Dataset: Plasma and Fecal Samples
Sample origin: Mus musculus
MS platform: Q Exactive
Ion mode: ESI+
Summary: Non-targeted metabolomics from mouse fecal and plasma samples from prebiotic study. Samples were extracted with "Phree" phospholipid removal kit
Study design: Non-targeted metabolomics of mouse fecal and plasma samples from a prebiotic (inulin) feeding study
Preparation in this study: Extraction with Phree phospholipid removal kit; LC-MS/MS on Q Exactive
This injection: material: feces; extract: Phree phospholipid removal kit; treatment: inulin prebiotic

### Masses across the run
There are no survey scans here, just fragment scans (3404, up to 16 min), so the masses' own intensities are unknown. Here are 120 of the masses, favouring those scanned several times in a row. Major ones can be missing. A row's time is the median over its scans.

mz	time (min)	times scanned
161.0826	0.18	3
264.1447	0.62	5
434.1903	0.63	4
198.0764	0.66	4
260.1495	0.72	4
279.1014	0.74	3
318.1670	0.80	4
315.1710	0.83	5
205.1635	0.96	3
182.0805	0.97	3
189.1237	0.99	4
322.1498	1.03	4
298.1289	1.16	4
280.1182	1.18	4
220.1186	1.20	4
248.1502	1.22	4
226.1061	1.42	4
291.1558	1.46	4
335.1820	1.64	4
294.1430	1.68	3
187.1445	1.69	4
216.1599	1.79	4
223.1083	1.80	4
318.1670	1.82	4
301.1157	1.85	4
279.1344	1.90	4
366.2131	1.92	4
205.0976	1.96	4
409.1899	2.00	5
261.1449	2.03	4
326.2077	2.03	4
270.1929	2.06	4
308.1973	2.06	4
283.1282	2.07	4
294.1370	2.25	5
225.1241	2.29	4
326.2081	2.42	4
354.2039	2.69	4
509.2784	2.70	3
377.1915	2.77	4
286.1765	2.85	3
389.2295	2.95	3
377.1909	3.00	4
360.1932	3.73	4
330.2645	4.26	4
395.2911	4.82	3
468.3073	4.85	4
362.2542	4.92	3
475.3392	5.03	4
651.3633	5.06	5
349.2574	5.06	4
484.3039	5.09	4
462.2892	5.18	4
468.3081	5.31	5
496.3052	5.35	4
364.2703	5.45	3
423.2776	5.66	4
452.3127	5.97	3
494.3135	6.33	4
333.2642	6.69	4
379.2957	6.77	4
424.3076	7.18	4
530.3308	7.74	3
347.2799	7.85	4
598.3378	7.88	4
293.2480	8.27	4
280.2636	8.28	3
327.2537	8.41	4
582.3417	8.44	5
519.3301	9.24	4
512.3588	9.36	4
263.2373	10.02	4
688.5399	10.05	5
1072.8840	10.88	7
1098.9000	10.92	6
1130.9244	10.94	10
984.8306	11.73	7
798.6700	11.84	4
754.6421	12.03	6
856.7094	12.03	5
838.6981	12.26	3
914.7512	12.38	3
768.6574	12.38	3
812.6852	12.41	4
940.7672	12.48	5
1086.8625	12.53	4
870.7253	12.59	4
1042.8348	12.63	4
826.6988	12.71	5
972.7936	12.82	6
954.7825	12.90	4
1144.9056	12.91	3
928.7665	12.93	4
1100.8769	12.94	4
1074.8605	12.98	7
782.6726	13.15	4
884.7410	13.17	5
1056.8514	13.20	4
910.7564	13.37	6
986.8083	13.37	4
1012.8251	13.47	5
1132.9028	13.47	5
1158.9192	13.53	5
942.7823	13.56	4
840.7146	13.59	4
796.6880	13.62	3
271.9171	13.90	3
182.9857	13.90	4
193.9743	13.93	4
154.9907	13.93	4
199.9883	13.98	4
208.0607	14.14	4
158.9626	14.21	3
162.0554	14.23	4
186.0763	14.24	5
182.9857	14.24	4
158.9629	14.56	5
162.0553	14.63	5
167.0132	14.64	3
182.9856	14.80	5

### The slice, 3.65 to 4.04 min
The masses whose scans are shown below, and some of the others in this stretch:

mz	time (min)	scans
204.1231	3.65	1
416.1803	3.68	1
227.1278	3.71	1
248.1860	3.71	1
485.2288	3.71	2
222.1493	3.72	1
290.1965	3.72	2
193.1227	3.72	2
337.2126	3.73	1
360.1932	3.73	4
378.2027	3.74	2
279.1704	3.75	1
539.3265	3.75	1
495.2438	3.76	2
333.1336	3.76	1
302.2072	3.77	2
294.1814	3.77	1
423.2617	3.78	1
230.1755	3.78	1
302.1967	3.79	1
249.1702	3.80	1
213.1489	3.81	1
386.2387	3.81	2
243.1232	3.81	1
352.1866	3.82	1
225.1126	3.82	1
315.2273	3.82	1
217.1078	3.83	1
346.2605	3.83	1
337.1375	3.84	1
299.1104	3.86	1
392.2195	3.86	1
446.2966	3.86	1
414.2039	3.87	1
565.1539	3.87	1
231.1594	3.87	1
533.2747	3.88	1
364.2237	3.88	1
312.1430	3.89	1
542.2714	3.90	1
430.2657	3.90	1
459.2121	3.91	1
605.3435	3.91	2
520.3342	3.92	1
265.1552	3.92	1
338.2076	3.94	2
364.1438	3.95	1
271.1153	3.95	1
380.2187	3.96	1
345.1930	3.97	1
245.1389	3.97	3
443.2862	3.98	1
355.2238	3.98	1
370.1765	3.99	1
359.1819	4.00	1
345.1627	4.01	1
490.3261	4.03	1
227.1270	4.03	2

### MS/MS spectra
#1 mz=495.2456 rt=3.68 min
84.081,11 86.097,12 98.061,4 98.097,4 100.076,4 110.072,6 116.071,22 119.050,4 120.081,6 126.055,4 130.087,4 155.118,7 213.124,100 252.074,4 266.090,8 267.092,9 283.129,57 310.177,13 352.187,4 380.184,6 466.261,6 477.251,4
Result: Tentative composition C23H35N4O8+. (p = 0.76)

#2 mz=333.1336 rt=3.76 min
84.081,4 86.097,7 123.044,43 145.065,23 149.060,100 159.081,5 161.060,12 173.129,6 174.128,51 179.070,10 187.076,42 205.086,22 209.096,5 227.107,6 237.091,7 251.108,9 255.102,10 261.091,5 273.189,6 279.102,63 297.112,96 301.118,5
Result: The ion is C18H21O6+. (p = 1.00)

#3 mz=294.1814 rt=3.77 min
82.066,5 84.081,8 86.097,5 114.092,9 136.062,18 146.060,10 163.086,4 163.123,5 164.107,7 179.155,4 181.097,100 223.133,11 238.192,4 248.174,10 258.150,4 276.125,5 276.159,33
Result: Ion C15H24N3O3+, likely [M+H]+ of C15H23N3O3; structure open. (p = 0.79) Class: Carboxylic acids and derivatives.

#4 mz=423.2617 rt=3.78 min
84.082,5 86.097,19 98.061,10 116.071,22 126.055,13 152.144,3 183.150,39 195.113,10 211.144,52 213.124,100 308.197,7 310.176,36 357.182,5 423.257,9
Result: Ion C21H35N4O5+, likely [M+H]+ of C21H34N4O5; structure open. (p = 1.00). Class: Polypeptides.
Ranked candidates for C21H34N4O5 [M+H]+: CC(C)CC(N)C(=O)N1CCCC1C(=O)N1CCCC1C(=O)N1CCCC1C(=O)O (in silico): 12%; CCC(C)C(N)C(=O)N1CCCC1C(=O)N1CCCC1C(=O)N1CCCC1C(=O)O (in silico): 9%; not listed: 79%

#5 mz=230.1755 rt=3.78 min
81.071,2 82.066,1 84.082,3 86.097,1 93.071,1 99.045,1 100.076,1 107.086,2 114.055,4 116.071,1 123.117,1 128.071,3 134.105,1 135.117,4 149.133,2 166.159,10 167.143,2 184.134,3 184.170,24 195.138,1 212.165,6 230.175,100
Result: The ion is C12H24NO3+. (p = 1.00)

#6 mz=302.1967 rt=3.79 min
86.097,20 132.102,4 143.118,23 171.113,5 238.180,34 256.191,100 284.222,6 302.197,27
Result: Losses from the precursor: CH2O2 to 256.191, CH2O2 + H2O to 238.180. Tentative composition C15H28NO5+. A better scan would help confirm this. (p = 0.71)

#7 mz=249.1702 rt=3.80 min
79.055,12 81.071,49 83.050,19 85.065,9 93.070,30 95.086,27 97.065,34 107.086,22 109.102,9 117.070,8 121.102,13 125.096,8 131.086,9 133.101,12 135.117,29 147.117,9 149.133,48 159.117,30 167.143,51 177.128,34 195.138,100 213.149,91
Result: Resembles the [M+H]+ spectrum of FA 13:1;O3 (m/z 261.1697); the precursor differs by -C. (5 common, 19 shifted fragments) That gives C12H24O5 ([M+H]+). The scaffold is a hypothesis.

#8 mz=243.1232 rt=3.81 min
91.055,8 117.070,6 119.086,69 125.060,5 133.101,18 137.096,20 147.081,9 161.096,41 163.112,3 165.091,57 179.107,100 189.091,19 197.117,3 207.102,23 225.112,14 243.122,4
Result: Ion C12H19O5+, likely [M+H]+ of C12H18O5; structure open. (p = 0.89)

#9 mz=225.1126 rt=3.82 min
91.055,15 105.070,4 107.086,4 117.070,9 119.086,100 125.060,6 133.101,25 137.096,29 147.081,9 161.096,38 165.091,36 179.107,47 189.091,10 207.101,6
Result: Elutes with scan 8, and the two masses fit one molecule, C12H18O5, as [M+H]+ there and [M+H-H2O]+ here. That would make the ion C12H17O4+.

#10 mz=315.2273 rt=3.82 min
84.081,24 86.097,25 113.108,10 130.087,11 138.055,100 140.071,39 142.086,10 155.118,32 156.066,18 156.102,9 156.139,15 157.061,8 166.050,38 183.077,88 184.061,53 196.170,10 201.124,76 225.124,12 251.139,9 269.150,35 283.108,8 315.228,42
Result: Ion C16H31N2O4+, likely [M+H]+ of C16H30N2O4; structure open. (p = 0.82). Class: Carboxylic acids and derivatives. A better scan would help confirm this.
Ranked candidates for C16H30N2O4 [M+H]+: CCCCCC(=O)CCNCCCCC(NC(C)=O)C(=O)O (in silico): 12%; not listed: 88%

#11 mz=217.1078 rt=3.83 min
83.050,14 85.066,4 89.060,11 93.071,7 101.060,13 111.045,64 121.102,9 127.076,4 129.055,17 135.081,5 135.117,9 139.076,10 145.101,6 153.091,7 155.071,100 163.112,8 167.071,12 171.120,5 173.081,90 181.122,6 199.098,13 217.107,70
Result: The ion is C10H17O5+. (p = 0.99)

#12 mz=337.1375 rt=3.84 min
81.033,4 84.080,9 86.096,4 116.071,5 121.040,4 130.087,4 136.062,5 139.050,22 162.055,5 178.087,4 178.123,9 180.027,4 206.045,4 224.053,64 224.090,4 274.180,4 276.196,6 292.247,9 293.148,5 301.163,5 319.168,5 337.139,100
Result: Ion C14H22N2NaO6+, likely [M+Na]+ of C14H22N2O6; structure open. This ion alone may not settle the call. (p = 0.81)

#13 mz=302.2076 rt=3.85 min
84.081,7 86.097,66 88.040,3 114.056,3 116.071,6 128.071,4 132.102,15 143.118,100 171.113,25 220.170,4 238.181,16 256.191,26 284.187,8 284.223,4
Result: Tentative composition C14H28N3O4+. (p = 0.69)

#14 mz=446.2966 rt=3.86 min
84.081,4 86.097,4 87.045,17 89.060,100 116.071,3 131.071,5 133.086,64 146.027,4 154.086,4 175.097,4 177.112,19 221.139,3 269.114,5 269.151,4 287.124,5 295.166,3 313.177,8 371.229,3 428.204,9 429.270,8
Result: Ion C19H44NO10+, likely [M+NH4]+ of C19H40O10; structure open. (p = 0.96). Class: Organooxygen compounds.
Ranked candidates for C19H40O10 [M+NH4]+: CC(O)COCCOCCOCCOCCOCCOCCOCCOCCO: 27%; CC(CO)OCCOCCOCCOCCOCCOCCOCCOCCO (in silico): 9%; nonaethylene glycol monomethyl ether, COCCOCCOCCOCCOCCOCCOCCOCCOCCO: 7%; OCCCOCCOCCOCCOCCOCCOCCOCCOCCO (in silico): 4%; not listed: 53%

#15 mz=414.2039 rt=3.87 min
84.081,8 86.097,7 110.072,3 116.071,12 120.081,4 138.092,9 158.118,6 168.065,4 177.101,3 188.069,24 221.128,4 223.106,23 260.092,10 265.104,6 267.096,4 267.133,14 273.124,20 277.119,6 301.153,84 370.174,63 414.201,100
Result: Fragments with one fitting formula: 116.071 C5H10NO2+, 86.097 C5H12N+, 84.081 C5H10N+.

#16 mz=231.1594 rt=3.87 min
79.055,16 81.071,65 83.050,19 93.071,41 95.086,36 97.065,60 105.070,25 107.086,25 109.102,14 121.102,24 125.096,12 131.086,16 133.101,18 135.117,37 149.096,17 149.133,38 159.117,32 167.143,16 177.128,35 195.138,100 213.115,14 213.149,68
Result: Comes out with scan 7, and the two masses fit one molecule, C12H24O5, as [M+H]+ there and [M+H-H2O]+ here. That would make the ion C12H23O4+.
Ranked candidates for C12H22O4 [M+H]+: Dodecanedioic acid, O=C(O)CCCCCCCCCCC(=O)O: 26%; not listed: 74%

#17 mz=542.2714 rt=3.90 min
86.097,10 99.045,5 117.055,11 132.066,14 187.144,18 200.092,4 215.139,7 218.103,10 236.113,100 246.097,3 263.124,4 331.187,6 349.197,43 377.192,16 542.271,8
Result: Ion C25H40N3O10+, likely [M+H]+ of C25H39N3O10; structure open. (p = 0.99). Class: Carboxylic acids and derivatives.
Ranked candidates for C25H39N3O10 [M+H]+: CCC(C)C(NC(=O)C(NCC(=O)C(O)C(O)C(O)CO)C(C)O)C(=O)NC(Cc1ccccc1)C(=O)O (in silico): 8%; CC(C)CC(NC(=O)C(NCC(=O)C(O)C(O)C(O)CO)C(C)O)C(=O)NC(Cc1ccccc1)C(=O)O (in silico): 7%; not listed: 85%

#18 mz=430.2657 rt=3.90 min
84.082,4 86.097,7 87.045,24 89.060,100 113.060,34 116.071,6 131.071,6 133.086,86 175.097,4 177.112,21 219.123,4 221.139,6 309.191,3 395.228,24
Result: Ion C18H40NO10+, likely [M+NH4]+ of C18H36O10; structure open. (p = 0.96).
Ranked candidates for C18H36O10 [M+NH4]+: O=C(O)CCCOCCOCCOCCOCCOCCOCCOCCO (in silico): 8%; COC(=O)CCOCCOCCOCCOCCOCCOCCOCCO: 8%; O=CCOCCOCCOCCOCCOCCOCCOCCOCCO (in silico): 4%; not listed: 80%

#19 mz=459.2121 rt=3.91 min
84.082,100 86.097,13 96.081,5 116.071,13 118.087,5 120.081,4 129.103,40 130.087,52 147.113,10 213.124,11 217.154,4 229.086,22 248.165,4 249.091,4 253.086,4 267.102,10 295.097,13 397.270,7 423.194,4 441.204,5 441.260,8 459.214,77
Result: Tentative composition C24H31N2O7+. (p = 0.70)

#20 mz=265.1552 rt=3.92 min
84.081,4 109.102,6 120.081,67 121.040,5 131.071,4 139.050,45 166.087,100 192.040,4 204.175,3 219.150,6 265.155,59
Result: The ion is C14H21N2O3+. (p = 1.00) Class: Carboxylic acids and derivatives.

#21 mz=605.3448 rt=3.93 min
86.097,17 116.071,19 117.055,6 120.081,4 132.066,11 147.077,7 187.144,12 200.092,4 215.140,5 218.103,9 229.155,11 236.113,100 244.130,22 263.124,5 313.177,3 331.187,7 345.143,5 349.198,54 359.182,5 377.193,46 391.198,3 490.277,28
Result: Fragments with one fitting formula: 147.077 C5H11N2O3+, 132.066 C5H10NO3+, 117.055 C5H9O3+, 116.071 C5H10NO2+, 86.097 C5H12N+. Commonly read as 86.097 (leucine or isoleucine immonium), though other structures fit.

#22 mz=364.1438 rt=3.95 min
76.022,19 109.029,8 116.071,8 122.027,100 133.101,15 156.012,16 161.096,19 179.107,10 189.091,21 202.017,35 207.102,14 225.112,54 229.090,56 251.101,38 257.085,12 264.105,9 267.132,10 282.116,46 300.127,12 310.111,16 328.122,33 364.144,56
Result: Ion C15H26NO7S+, likely [M+H]+ of C15H25NO7S; structure open. (p = 0.95) Class: Carboxylic acids and derivatives.

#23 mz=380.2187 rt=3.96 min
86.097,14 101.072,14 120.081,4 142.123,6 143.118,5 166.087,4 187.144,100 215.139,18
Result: Ion C19H30N3O5+, likely [M+H]+ of C19H29N3O5; structure open. (p = 1.00). Class: Polypeptides.
Ranked candidates for C19H29N3O5 [M+H]+: Thr-Ile-Phe, CCC(C)C(NC(=O)C(N)C(C)O)C(=O)NC(Cc1ccccc1)C(=O)O: 44%; Thr-Leu-Phe, CC(C)CC(NC(=O)C(N)C(C)O)C(=O)NC(Cc1ccccc1)C(=O)O: 7%; not listed: 49%

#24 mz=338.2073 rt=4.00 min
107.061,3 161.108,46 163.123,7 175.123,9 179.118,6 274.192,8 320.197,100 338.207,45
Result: Ion C17H28N3O4+, likely [M+H]+ of C17H27N3O4; structure open. (p = 0.86) Class: Carboxylic acids and derivatives.

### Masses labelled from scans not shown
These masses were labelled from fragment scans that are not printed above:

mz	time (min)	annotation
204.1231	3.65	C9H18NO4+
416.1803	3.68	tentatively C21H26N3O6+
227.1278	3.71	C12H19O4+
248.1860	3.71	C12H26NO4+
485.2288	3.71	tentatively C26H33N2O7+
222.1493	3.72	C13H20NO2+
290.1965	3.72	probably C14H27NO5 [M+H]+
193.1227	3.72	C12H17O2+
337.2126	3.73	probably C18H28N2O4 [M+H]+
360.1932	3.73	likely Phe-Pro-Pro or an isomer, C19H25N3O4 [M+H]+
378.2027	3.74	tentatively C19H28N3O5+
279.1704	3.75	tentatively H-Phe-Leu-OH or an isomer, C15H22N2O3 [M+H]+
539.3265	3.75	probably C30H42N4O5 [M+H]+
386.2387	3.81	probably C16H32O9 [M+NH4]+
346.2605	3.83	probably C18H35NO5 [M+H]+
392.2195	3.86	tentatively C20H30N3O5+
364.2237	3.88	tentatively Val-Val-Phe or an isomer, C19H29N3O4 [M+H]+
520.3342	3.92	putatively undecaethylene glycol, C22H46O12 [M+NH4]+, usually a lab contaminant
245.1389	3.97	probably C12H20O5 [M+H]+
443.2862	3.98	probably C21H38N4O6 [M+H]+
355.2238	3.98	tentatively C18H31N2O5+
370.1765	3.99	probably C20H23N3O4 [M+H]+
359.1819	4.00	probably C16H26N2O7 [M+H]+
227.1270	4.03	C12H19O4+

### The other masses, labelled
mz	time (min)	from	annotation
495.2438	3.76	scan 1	tentatively C23H35N4O8+
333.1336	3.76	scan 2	C18H21O6+
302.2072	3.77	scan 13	tentatively C14H28N3O4+
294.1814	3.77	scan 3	probably C15H23N3O3 [M+H]+
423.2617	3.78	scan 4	probably C21H34N4O5 [M+H]+
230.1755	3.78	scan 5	C12H24NO3+
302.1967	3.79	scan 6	tentatively C15H28NO5+
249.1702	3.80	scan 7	probably C12H24O5 [M+H]+
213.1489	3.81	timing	probably [M+H-2H2O]+ of the molecule that gives 249.1702 (C12H24O5)
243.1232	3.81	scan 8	probably C12H18O5 [M+H]+
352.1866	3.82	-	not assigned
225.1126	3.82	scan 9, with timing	probably [M+H-H2O]+ of the molecule that gives 243.1232 (C12H18O5)
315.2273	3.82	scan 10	probably C16H30N2O4 [M+H]+
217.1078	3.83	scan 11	C10H17O5+
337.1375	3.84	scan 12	probably C14H22N2O6 [M+Na]+
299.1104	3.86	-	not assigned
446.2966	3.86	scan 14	probably C19H40O10 [M+NH4]+
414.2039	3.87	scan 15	not assigned
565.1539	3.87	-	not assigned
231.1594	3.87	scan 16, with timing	probably [M+H-H2O]+ of the molecule that gives 249.1702 (C12H24O5)
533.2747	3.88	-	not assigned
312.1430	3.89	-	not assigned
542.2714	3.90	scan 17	probably C25H39N3O10 [M+H]+
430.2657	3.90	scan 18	probably C18H36O10 [M+NH4]+
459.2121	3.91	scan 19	tentatively C24H31N2O7+
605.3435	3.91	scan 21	not assigned
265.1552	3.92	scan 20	C14H21N2O3+
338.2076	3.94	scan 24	probably C17H27N3O4 [M+H]+
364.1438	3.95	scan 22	probably C15H25NO7S [M+H]+
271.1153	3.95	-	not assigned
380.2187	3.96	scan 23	probably C19H29N3O5 [M+H]+
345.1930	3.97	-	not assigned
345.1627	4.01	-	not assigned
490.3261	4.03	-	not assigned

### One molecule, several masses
- At 3.80 min, 3 masses probably come from one molecule, C12H24O5: 249.1702 [M+H]+, 231.1594 [M+H-H2O]+ and 213.1489 [M+H-2H2O]+.
- At 3.81 min, 2 masses probably come from one molecule, C12H18O5: 243.1232 [M+H]+ and 225.1126 [M+H-H2O]+.